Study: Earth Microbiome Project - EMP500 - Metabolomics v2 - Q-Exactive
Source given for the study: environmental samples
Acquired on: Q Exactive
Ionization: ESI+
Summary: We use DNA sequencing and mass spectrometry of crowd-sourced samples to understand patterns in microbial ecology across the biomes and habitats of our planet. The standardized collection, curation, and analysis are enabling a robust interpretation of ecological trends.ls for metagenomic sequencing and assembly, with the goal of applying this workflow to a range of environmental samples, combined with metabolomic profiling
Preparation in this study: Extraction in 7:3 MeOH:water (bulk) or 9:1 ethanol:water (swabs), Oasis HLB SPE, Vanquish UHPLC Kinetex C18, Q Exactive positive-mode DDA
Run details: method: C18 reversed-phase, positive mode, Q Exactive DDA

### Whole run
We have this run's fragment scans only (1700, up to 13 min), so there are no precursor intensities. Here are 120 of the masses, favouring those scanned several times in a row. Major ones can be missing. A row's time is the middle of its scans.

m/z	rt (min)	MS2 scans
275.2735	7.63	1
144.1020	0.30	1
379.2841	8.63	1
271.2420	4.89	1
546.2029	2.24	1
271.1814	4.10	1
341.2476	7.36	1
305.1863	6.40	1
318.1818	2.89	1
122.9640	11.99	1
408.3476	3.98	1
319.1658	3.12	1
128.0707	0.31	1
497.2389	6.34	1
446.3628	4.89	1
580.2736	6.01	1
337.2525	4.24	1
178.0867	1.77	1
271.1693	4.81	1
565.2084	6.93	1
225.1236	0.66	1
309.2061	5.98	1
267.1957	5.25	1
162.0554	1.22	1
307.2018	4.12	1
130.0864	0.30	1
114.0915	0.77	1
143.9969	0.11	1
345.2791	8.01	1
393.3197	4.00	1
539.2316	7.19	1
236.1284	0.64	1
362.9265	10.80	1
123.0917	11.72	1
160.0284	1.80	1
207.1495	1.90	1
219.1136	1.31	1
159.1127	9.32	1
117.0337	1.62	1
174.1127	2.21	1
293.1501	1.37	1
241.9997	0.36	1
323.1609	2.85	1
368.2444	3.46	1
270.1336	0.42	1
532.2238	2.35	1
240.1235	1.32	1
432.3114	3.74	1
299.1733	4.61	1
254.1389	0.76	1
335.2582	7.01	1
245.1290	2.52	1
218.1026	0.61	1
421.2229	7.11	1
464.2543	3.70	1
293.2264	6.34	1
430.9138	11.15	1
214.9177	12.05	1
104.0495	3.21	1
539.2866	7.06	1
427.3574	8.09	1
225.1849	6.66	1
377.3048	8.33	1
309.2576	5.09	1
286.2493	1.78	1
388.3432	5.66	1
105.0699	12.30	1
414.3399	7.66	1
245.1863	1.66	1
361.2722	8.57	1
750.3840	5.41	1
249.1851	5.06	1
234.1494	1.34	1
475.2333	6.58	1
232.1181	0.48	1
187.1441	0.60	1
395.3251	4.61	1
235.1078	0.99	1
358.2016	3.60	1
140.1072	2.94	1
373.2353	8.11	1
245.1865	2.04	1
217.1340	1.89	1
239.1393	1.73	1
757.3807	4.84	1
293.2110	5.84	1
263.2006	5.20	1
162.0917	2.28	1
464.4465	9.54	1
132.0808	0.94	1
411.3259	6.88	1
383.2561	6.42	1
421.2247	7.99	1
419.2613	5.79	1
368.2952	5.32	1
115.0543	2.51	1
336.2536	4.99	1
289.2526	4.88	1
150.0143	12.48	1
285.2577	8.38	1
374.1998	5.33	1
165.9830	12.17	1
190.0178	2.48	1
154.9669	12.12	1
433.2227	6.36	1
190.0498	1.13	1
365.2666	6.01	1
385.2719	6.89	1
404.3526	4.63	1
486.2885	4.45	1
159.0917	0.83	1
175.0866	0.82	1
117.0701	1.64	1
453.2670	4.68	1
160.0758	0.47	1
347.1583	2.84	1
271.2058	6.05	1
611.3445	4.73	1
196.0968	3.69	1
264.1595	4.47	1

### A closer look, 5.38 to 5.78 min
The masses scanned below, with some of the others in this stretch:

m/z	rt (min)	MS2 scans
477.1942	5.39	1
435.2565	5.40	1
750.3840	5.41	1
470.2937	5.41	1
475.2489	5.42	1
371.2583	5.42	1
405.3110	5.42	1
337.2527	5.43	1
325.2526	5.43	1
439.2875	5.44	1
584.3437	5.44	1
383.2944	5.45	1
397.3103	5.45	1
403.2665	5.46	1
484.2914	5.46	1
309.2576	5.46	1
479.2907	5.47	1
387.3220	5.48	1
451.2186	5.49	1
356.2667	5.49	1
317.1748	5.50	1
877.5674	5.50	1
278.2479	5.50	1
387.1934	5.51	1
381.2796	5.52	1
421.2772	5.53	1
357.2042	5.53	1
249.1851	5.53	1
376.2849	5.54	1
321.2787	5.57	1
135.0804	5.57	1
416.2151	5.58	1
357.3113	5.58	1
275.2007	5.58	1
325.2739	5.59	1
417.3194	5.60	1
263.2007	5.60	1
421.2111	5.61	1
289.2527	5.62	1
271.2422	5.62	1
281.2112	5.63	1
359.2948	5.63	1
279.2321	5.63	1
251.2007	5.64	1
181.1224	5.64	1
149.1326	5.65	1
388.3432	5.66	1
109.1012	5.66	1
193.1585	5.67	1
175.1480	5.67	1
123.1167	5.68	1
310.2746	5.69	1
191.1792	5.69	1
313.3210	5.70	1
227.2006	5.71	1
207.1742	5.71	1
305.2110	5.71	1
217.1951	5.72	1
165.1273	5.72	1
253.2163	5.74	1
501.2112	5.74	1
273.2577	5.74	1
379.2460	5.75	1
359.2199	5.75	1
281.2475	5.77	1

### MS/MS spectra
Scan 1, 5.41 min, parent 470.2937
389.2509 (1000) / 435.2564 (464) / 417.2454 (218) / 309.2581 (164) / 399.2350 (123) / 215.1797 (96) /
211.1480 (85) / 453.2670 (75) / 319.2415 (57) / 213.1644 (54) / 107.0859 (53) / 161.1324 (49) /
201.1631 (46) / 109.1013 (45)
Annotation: C25H44NO5S+; most likely C25H40O5S as [M+NH4]+. No structure assigned.
Fragment ions:
- 107.0859: C8H11+
- 109.1013: C8H13+
- 161.1324: C12H17+
- 201.1631: C15H21+
- 211.1480: C16H19+
- 213.1644: C16H21+
- 215.1797: C16H23+
- 309.2581: C23H33+
- 319.2415: C24H31+
- 389.2509: C24H37O2S+
- 399.2350: C25H35O2S+
- 417.2454: C25H37O3S+ (2 H2O + NH3 lost)
- 435.2564: C25H39O4S+ (H2O + NH3 lost)
- 453.2670: C25H41O5S+ (NH3 lost)

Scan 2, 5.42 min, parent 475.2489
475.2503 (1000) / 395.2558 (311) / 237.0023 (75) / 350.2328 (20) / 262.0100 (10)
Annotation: Comes out with scan 1, and the two masses fit one molecule, C25H40O5S, as [M+NH4]+ there and [M+Na]+ here. So this ion is probably C25H40NaO5S+.
Fragment ions:
- 395.2558: C24H36NaO3+ (CH4O2S lost)
- 475.2503: C25H40NaO5S+ precursor

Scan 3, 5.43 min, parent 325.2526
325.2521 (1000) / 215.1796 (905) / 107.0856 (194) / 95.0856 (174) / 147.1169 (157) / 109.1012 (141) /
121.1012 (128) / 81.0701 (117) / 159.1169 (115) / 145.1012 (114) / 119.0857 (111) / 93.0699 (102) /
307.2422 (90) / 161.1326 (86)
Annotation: The ion is C23H33O+.
Fragment ions:
- 81.0701: C6H9+
- 93.0699: C7H9+
- 95.0856: C7H11+
- 107.0856: C8H11+
- 109.1012: C8H13+
- 119.0857: C9H11+
- 145.1012: C11H13+ (C12H20O lost)
- 147.1169: C11H15+ (C12H18O lost)
- 159.1169: C12H15+ (C11H18O lost)
- 161.1326: C12H17+ (C11H16O lost)
- 215.1796: C16H23+ (C7H10O lost)
- 307.2422: C23H31+ (H2O lost)
- 325.2521: C23H33O+ precursor

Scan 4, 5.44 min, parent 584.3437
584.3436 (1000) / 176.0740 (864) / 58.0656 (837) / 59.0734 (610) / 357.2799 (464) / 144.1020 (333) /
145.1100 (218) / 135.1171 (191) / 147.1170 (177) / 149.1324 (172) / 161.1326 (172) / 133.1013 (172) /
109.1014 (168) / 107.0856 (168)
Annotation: Fragments with one fitting formula: 161.1326 C12H17+, 149.1324 C11H17+, 147.1170 C11H15+, 144.1020 C7H14NO2+, 135.1171 C10H15+, 133.1013 C10H13+, 109.1014 C8H13+, 107.0856 C8H11+, 58.0656 C3H8N+.

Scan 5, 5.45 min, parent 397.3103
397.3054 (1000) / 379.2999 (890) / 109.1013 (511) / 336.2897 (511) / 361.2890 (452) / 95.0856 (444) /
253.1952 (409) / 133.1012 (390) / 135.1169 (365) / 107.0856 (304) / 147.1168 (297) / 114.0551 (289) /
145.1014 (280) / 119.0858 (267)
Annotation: Mass differences fit H2O to 379.2999, 2 H2O to 361.2890. Fragments with one fitting formula: 147.1168 C11H15+, 145.1014 C11H13+, 135.1169 C10H15+, 133.1012 C10H13+, 119.0858 C9H11+, 114.0551 C5H8NO2+, 109.1013 C8H13+, 107.0856 C8H11+, 95.0856 C7H11+.

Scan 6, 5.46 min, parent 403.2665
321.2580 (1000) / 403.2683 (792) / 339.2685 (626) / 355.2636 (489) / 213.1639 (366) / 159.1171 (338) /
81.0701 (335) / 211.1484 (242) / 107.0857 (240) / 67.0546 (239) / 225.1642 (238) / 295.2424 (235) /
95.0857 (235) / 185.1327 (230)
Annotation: Level 4: C25H39O2S+.
Fragment ions:
- 67.0546: C5H7+
- 81.0701: C6H9+
- 95.0857: C7H11+
- 107.0857: C8H11+
- 159.1171: C12H15+
- 185.1327: C14H17+
- 211.1484: C16H19+ (C9H20O2S lost)
- 213.1639: C16H21+ (C9H18O2S lost)
- 225.1642: C17H21+ (C8H18O2S lost)
- 295.2424: C22H31+ (C3H8O2S lost)
- 321.2580: C24H33+
- 339.2685: C24H35O+ (CH4OS lost)
- 355.2636: C24H35O2+ (CH4S lost)
- 403.2683: C25H39O2S+ precursor

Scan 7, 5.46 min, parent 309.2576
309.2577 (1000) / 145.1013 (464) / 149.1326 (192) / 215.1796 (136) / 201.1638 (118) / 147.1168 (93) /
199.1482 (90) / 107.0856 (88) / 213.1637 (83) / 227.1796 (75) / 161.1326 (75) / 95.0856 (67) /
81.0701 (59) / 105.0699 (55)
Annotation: Ion formula probably C23H33+. This spectrum alone may not be enough to confirm it.
Fragment ions:
- 81.0701: C6H9+
- 95.0856: C7H11+
- 105.0699: C8H9+
- 107.0856: C8H11+
- 145.1013: C11H13+ (C12H20 lost)
- 147.1168: C11H15+ (C12H18 lost)
- 149.1326: C11H17+ (C12H16 lost)
- 161.1326: C12H17+ (C11H16 lost)
- 199.1482: C15H19+ (C8H14 lost)
- 201.1638: C15H21+ (C8H12 lost)
- 213.1637: C16H21+ (C7H12 lost)
- 215.1796: C16H23+ (C7H10 lost)
- 227.1796: C17H23+ (C6H10 lost)
- 309.2577: C23H33+ precursor

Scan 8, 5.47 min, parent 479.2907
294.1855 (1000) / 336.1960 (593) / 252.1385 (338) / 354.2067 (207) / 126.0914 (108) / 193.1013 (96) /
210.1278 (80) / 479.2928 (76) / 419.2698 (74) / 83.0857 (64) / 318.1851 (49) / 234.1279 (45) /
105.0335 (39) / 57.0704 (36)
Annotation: C29H39N2O4+; most likely C29H38N2O4 as [M+H]+. No structure assigned.
Fragment ions:
- 83.0857: C6H11+
- 126.0914: C7H12NO+
- 193.1013: C15H13+
- 210.1278: C15H16N+
- 234.1279: C17H16N+
- 252.1385: C17H18NO+
- 294.1855: C20H24NO+ (C9H15NO3 lost)
- 318.1851: C22H24NO+ (C7H15NO3 lost)
- 336.1960: C22H26NO2+ (C7H13NO2 lost)
- 354.2067: C22H28NO3+ (C7H11NO lost)
- 419.2698: C27H35N2O2+ (C2H4O2 lost)
- 479.2928: C29H39N2O4+ precursor

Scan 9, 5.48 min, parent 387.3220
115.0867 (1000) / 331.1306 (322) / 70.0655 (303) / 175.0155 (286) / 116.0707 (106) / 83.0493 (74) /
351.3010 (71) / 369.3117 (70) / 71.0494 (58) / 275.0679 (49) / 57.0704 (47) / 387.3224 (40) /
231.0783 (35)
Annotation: [M+H]+ of C21H42N2O4; a weak lead is 3-hydroxyhexadecanoyl ornithine, CCCCCCCCCCCCCC(O)CC(=O)NC(CCCN)C(=O)O or something close to it. Likely class: Carboxylic acids and derivatives.
Fragment ions:
- 57.0704: C4H9+
- 70.0655: C4H8N+
- 71.0494: C4H7O+
- 83.0493: C5H7O+
- 115.0867: C5H11N2O+
- 116.0707: C5H10NO2+
- 351.3010: C21H39N2O2+ (2 H2O lost)
- 369.3117: C21H41N2O3+ (H2O lost)
- 387.3224: C21H43N2O4+ precursor

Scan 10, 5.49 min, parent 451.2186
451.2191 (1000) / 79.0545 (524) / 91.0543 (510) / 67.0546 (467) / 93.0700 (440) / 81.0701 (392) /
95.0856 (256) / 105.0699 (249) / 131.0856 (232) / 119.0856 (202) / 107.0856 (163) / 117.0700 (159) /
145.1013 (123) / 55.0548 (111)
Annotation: Ranked ion formulas (unconfirmed): C20H35O11+, score 0.60; C21H31N4O7+, score 0.36. The first would be C20H34O11 as [M+H]+. Under C20H35O11+: peaks explained: 145.1013 C11H13+, 131.0856 C10H11+, 119.0856 C9H11+, 117.0700 C9H9+, 107.0856 C8H11+, 105.0699 C8H9+, 95.0856 C7H11+, 93.0700 C7H9+, 91.0543 C7H7+, 81.0701 C6H9+, 79.0545 C6H7+, 67.0546 C5H7+, 55.0548 C4H7+.

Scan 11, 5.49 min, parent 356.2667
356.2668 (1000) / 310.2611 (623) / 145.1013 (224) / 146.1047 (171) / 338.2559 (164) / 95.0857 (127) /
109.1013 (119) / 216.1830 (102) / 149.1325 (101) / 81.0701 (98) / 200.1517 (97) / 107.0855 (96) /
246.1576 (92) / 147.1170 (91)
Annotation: The ion is C24H35O2+. What was isolated is the M+1 isotope of that ion.

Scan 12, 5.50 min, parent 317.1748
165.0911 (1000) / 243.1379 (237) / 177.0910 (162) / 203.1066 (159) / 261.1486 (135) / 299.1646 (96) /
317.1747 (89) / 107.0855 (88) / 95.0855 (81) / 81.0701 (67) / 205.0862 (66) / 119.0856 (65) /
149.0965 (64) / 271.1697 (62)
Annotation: The ion is C19H25O4+.
Fragment ions:
- 81.0701: C6H9+
- 95.0855: C7H11+
- 107.0855: C8H11+
- 119.0856: C9H11+ (C10H14O4 lost)
- 149.0965: C10H13O+ (C9H12O3 lost)
- 165.0911: C10H13O2+ (C9H12O2 lost)
- 177.0910: C11H13O2+ (C8H12O2 lost)
- 203.1066: C13H15O2+ (C6H10O2 lost)
- 205.0862: C12H13O3+ (C7H12O lost)
- 243.1379: C16H19O2+ (C3H6O2 lost)
- 261.1486: C16H21O3+ (C3H4O lost)
- 271.1697: C18H23O2+ (CH2O2 lost)
- 299.1646: C19H23O3+ (H2O lost)
- 317.1747: C19H25O4+ precursor

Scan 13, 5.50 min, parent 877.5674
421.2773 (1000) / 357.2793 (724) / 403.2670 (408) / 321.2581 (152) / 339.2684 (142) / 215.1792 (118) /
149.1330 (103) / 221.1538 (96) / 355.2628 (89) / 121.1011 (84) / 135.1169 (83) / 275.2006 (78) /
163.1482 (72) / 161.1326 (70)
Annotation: Fragments with one fitting formula: 163.1482 C12H19+, 161.1326 C12H17+, 149.1330 C11H17+, 135.1169 C10H15+.

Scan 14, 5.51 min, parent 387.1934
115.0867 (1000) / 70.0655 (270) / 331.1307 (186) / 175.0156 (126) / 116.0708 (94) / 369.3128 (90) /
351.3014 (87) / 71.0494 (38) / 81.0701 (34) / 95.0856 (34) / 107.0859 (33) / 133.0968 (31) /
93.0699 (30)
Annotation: Mass differences fit C4H8 to 331.1307. Fragments with one fitting formula: 116.0708 C5H10NO2+, 115.0867 C5H11N2O+, 70.0655 C4H8N+.

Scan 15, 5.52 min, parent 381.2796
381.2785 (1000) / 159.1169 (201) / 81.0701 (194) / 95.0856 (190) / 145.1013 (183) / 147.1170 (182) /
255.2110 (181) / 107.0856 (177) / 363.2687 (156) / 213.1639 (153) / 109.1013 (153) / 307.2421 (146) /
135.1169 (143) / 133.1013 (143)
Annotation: Mass differences fit H2O to 363.2687. Fragments with one fitting formula: 159.1169 C12H15+, 147.1170 C11H15+, 145.1013 C11H13+, 135.1169 C10H15+, 133.1013 C10H13+, 109.1013 C8H13+, 107.0856 C8H11+, 95.0856 C7H11+, 81.0701 C6H9+.

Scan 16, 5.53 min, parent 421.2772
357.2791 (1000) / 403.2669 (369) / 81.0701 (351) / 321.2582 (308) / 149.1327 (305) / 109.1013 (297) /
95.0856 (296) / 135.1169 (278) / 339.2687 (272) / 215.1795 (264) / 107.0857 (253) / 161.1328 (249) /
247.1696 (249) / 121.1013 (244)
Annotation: Ranked ion formulas (unconfirmed): C25H41O3S+, score 0.78. Under C25H41O3S+: fragments: 403.2669 C25H39O2S+, 357.2791 C24H37O2+, 339.2687 C24H35O+, 321.2582 C24H33+, 247.1696 C16H23O2+, 215.1795 C16H23+, 161.1328 C12H17+, 149.1327 C11H17+, 135.1169 C10H15+, 109.1013 C8H13+, 107.0857 C8H11+, 95.0856 C7H11+, 81.0701 C6H9+. Mass differences fit H2O to 403.2669.

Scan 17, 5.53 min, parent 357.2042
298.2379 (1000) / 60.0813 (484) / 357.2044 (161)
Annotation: Ion formula probably C20H30NaO4+. A better scan would help confirm this. Some main peaks are unassigned, so the spectrum may be mixed.

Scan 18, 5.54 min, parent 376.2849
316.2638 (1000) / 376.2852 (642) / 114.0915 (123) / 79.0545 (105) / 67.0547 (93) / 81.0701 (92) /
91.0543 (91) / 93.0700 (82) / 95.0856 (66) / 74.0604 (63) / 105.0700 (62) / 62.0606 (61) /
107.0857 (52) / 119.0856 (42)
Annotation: The ion is C23H38NO3+.
Fragment ions:
- 62.0606: C2H8NO+
- 67.0547: C5H7+
- 74.0604: C3H8NO+
- 79.0545: C6H7+
- 81.0701: C6H9+
- 91.0543: C7H7+
- 93.0700: C7H9+
- 95.0856: C7H11+
- 105.0700: C8H9+
- 107.0857: C8H11+
- 114.0915: C6H12NO+
- 119.0856: C9H11+
- 316.2638: C21H34NO+ (C2H4O2 lost)
- 376.2852: C23H38NO3+ precursor

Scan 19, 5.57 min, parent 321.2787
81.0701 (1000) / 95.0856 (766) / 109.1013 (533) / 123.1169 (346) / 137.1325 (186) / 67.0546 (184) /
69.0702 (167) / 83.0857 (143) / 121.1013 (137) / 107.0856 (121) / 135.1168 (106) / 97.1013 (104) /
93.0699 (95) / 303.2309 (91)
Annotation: Tentatively the lipid FA 20:2;O methyl ester (C21H38O3, [M+H-H2O]+).
Fragment ions:
- 67.0546: C5H7+
- 69.0702: C5H9+
- 81.0701: C6H9+
- 83.0857: C6H11+
- 93.0699: C7H9+
- 95.0856: C7H11+
- 97.1013: C7H13+
- 107.0856: C8H11+
- 109.1013: C8H13+
- 123.1169: C9H15+ (C12H22O2 lost)
- 135.1168: C10H15+ (C11H22O2 lost)
- 137.1325: C10H17+ (C11H20O2 lost)

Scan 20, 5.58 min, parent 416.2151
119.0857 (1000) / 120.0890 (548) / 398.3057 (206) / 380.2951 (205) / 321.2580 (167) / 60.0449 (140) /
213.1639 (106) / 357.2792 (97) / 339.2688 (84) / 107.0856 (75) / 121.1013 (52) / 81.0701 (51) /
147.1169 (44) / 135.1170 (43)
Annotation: Ion formula probably C24H31O6+. What was isolated is the M+1 isotope of that ion.

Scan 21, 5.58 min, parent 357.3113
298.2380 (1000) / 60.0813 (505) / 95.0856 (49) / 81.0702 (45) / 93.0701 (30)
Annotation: Ion formula probably C20H41N2O3+.
Fragment ions:
- 60.0813: C3H10N+
- 81.0702: C6H9+
- 95.0856: C7H11+
- 298.2380: C17H32NO3+ (C3H9N lost)

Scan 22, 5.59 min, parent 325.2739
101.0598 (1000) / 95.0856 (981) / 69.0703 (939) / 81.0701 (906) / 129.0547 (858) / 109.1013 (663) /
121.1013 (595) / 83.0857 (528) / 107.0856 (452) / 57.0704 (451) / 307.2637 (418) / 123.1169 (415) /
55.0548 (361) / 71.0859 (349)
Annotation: Level 3: related to FA 16:1, with +C4H6O (+70.0419 Da). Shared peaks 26, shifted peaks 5. Likely C20H36O3, observed as [M+H]+. Treat the relationship as a lead only.
Fragment ions:
- 55.0548: C4H7+
- 57.0704: C4H9+
- 69.0703: C5H9+
- 71.0859: C5H11+
- 81.0701: C6H9+
- 83.0857: C6H11+
- 95.0856: C7H11+
- 107.0856: C8H11+
- 109.1013: C8H13+
- 123.1169: C9H15+
- 307.2637: C20H35O2+ (H2O lost)

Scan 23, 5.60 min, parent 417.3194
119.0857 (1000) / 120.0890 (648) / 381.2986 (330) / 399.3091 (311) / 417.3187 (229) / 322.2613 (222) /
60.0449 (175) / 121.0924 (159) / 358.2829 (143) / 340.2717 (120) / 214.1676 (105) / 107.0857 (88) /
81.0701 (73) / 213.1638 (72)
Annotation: Mass differences fit H2O to 399.3091, 2 H2O to 381.2986. Fragments with one fitting formula: 119.0857 C9H11+, 107.0857 C8H11+, 81.0701 C6H9+, 60.0449 C2H6NO+.

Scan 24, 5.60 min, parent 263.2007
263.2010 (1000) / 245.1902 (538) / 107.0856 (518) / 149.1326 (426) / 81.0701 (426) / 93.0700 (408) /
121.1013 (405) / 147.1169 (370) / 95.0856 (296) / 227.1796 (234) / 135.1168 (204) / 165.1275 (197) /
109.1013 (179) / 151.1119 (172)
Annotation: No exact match. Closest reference: 1-methyl-4-(6-methylhept-5-en-2-yl)-2,3-dioxabicyclo[2.2.2]oct-5-ene, CC(C)=CCCC(C)C12C=CC(C)(CC1)OO2 ([M+H]+ 237.1849), shifted by +26.0157 (+C2H2). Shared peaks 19, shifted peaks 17. That gives C17H26O2 ([M+H]+). Likely change: C2H2 more (two carbons and a double bond). The formula is firmer than the structure.
Fragment ions:
- 81.0701: C6H9+ (C11H18O2 lost)
- 93.0700: C7H9+ (C10H18O2 lost)
- 95.0856: C7H11+ (C10H16O2 lost)
- 107.0856: C8H11+ (C9H16O2 lost)
- 109.1013: C8H13+ (C9H14O2 lost)
- 135.1168: C10H15+ (C7H12O2 lost)
- 147.1169: C11H15+ (C6H12O2 lost)
- 149.1326: C11H17+ (C6H10O2 lost)
- 151.1119: C10H15O+ (C7H12O lost)
- 165.1275: C11H17O+ (C6H10O lost)
- 227.1796: C17H23+ (2 H2O lost)
- 245.1902: C17H25O+ (H2O lost)
- 263.2010: C17H27O2+ precursor

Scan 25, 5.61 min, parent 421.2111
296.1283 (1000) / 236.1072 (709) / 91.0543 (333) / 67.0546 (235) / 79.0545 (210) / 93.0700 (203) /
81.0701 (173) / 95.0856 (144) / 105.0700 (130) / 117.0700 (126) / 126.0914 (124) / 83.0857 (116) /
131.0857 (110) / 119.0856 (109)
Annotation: Fragments with one fitting formula: 131.0857 C10H11+, 126.0914 C7H12NO+, 119.0856 C9H11+, 117.0700 C9H9+, 105.0700 C8H9+, 95.0856 C7H11+, 93.0700 C7H9+, 91.0543 C7H7+, 83.0857 C6H11+, 81.0701 C6H9+, 79.0545 C6H7+, 67.0546 C5H7+.

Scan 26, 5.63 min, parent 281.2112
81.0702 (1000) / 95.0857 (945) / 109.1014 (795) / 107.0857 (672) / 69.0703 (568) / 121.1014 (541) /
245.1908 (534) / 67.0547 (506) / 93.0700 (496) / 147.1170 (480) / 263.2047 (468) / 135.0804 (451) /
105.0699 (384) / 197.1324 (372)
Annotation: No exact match. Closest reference: FA 18:3;O ([M+H]+ 295.2268), shifted by -14.0157 (-CH2). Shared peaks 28, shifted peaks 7. Likely C17H28O3, observed as [M+H]+. Suggests one CH2 fewer (demethylated form or lower homolog). Treat the relationship as a lead only.
Fragment ions:
- 67.0547: C5H7+
- 69.0703: C5H9+
- 81.0702: C6H9+
- 93.0700: C7H9+ (C10H20O3 lost)
- 95.0857: C7H11+ (C10H18O3 lost)
- 105.0699: C8H9+ (C9H20O3 lost)
- 107.0857: C8H11+ (C9H18O3 lost)
- 109.1014: C8H13+ (C9H16O3 lost)
- 147.1170: C11H15+ (C6H14O3 lost)

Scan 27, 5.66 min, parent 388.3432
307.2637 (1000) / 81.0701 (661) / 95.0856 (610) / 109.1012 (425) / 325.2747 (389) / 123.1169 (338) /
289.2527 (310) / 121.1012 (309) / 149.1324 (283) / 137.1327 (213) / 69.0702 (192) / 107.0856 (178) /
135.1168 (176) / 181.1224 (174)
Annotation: Ranked ion formulas (unconfirmed): C22H46NO4+, score 0.60. Under C22H46NO4+: peaks explained: 325.2747 C20H37O3+, 307.2637 C20H35O2+, 289.2527 C20H33O+, 181.1224 C11H17O2+, 149.1324 C11H17+, 137.1327 C10H17+, 135.1168 C10H15+, 123.1169 C9H15+, 109.1012 C8H13+, 107.0856 C8H11+, 95.0856 C7H11+, 81.0701 C6H9+, 69.0702 C5H9+.

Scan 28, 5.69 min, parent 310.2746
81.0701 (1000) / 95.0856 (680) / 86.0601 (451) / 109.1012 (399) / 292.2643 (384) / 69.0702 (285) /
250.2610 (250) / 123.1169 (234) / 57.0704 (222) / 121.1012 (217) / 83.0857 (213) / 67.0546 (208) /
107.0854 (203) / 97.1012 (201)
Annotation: The ion is C19H36NO2+.
Fragment ions:
- 57.0704: C4H9+
- 67.0546: C5H7+
- 69.0702: C5H9+
- 81.0701: C6H9+
- 83.0857: C6H11+
- 86.0601: C4H8NO+
- 95.0856: C7H11+
- 97.1012: C7H13+
- 107.0854: C8H11+
- 109.1012: C8H13+
- 123.1169: C9H15+ (C10H21NO2 lost)
- 292.2643: C19H34NO+ (H2O lost)

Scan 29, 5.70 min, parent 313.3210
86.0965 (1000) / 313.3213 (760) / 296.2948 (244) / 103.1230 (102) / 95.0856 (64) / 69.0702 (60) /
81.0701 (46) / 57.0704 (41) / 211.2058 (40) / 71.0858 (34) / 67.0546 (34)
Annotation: C19H41N2O+; most likely C19H40N2O as [M+H]+. No structure assigned. Likely class: Fatty Acyls.
Fragment ions:
- 57.0704: C4H9+
- 69.0702: C5H9+
- 81.0701: C6H9+
- 86.0965: C5H12N+
- 95.0856: C7H11+
- 103.1230: C5H15N2+
- 211.2058: C14H27O+ (C5H14N2 lost)
- 296.2948: C19H38NO+ (NH3 lost)
- 313.3213: C19H41N2O+ precursor

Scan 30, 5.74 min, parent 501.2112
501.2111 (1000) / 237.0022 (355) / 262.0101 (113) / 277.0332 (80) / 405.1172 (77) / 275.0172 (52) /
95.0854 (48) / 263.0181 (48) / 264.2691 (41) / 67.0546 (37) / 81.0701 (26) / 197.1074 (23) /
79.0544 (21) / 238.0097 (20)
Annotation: Fragments with one fitting formula: 95.0854 C7H11+, 81.0701 C6H9+, 79.0544 C6H7+, 67.0546 C5H7+.

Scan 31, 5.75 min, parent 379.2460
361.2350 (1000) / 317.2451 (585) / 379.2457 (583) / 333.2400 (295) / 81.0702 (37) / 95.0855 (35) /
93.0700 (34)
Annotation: C20H36NaO5+; most likely C20H36O5 as [M+Na]+. No structure assigned.
Fragment ions:
- 317.2451: C19H34NaO2+ (CH2O3 lost)
- 333.2400: C19H34NaO3+ (CH2O2 lost)
- 361.2350: C20H34NaO4+ (H2O lost)
- 379.2457: C20H36NaO5+ precursor

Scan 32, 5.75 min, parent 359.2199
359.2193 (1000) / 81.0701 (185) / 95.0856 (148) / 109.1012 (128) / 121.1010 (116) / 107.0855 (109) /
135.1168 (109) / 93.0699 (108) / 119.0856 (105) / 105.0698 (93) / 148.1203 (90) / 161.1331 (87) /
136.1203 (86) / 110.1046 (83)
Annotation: Ion formula probably C20H32NaO4+. A better scan would help confirm this.
Structure candidates for C20H32O4 [M+Na]+, most likely first:
- Prostaglandin A1, CCCCCC(O)C=CC1C=CC(=O)C1CCCCCCC(=O)O (0.20)
- other (0.80)
Fragment ions:
- 81.0701: C6H9+
- 93.0699: C7H9+
- 95.0856: C7H11+
- 105.0698: C8H9+
- 107.0855: C8H11+
- 109.1012: C8H13+
- 119.0856: C9H11+
- 135.1168: C10H15+
- 161.1331: C12H17+ (C8H15NaO4 lost)
- 359.2193: C20H32NaO4+ precursor

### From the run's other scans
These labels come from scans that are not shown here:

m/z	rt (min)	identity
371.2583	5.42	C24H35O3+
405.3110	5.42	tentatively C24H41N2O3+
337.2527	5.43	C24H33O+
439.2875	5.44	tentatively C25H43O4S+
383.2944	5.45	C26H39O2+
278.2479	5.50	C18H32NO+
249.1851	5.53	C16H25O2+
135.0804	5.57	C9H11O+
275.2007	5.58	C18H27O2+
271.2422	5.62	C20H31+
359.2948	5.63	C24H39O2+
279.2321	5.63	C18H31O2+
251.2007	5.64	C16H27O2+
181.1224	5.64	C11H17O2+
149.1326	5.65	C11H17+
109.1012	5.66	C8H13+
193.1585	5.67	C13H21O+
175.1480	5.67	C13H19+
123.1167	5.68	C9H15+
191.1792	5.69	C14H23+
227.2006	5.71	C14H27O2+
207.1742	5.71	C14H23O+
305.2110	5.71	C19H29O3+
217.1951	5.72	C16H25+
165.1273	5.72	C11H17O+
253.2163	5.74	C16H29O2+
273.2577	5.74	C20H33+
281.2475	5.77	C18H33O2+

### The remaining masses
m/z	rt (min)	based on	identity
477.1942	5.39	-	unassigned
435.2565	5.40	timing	probably [M+H-H2O]+ of the molecule that gives 470.2937 (C25H40O5S)
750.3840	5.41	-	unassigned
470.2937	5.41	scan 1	probably C25H40O5S [M+NH4]+
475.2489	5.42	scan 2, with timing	probably [M+Na]+ of the molecule that gives 470.2937 (C25H40O5S)
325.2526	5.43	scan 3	C23H33O+
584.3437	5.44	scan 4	unassigned
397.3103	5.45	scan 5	unassigned
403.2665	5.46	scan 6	C25H39O2S+
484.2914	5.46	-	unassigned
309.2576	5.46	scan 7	tentatively C23H33+
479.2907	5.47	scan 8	probably C29H38N2O4 [M+H]+
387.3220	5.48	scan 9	tentatively 3-hydroxyhexadecanoyl ornithine or an isomer, C21H42N2O4 [M+H]+
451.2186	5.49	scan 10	unassigned
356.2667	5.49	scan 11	perhaps an isotope peak of C24H35O2+
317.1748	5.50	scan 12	C19H25O4+
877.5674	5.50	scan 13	unassigned
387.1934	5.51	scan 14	unassigned
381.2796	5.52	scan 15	unassigned
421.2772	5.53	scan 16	unassigned
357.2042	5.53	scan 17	tentatively C20H30NaO4+ (the spectrum may be mixed)
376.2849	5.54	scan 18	C23H38NO3+
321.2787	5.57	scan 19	tentatively FA 20:2;O methyl ester, C21H38O3 [M+H-H2O]+
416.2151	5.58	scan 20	perhaps an isotope peak of C24H31O6+
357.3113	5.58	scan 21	tentatively C20H41N2O3+
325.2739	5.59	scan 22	probably C20H36O3 [M+H]+
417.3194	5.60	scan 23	unassigned
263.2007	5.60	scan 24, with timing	probably [M+H-H2O]+ of the molecule that gives 281.2112 (C17H28O3)
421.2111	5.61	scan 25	unassigned
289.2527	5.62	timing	probably [M+H-2H2O]+ of the molecule that gives 325.2739 (C20H36O3)
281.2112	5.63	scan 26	probably C17H28O3 [M+H]+
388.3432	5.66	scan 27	unassigned
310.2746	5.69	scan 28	C19H36NO2+
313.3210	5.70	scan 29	probably C19H40N2O [M+H]+
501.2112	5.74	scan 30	unassigned
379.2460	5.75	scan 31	probably C20H36O5 [M+Na]+
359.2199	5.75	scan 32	tentatively C20H32NaO4+

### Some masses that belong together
- At 5.41 min, 3 masses probably come from one molecule, C25H40O5S: 470.2937 [M+NH4]+, 475.2489 [M+Na]+ and 435.2565 [M+H-H2O]+.
- At 5.59 min, 2 masses probably come from one molecule, C20H36O3: 325.2739 [M+H]+ and 289.2527 [M+H-2H2O]+.
- At 5.63 min, 2 masses probably come from one molecule, C17H28O3: 281.2112 [M+H]+ and 263.2007 [M+H-H2O]+.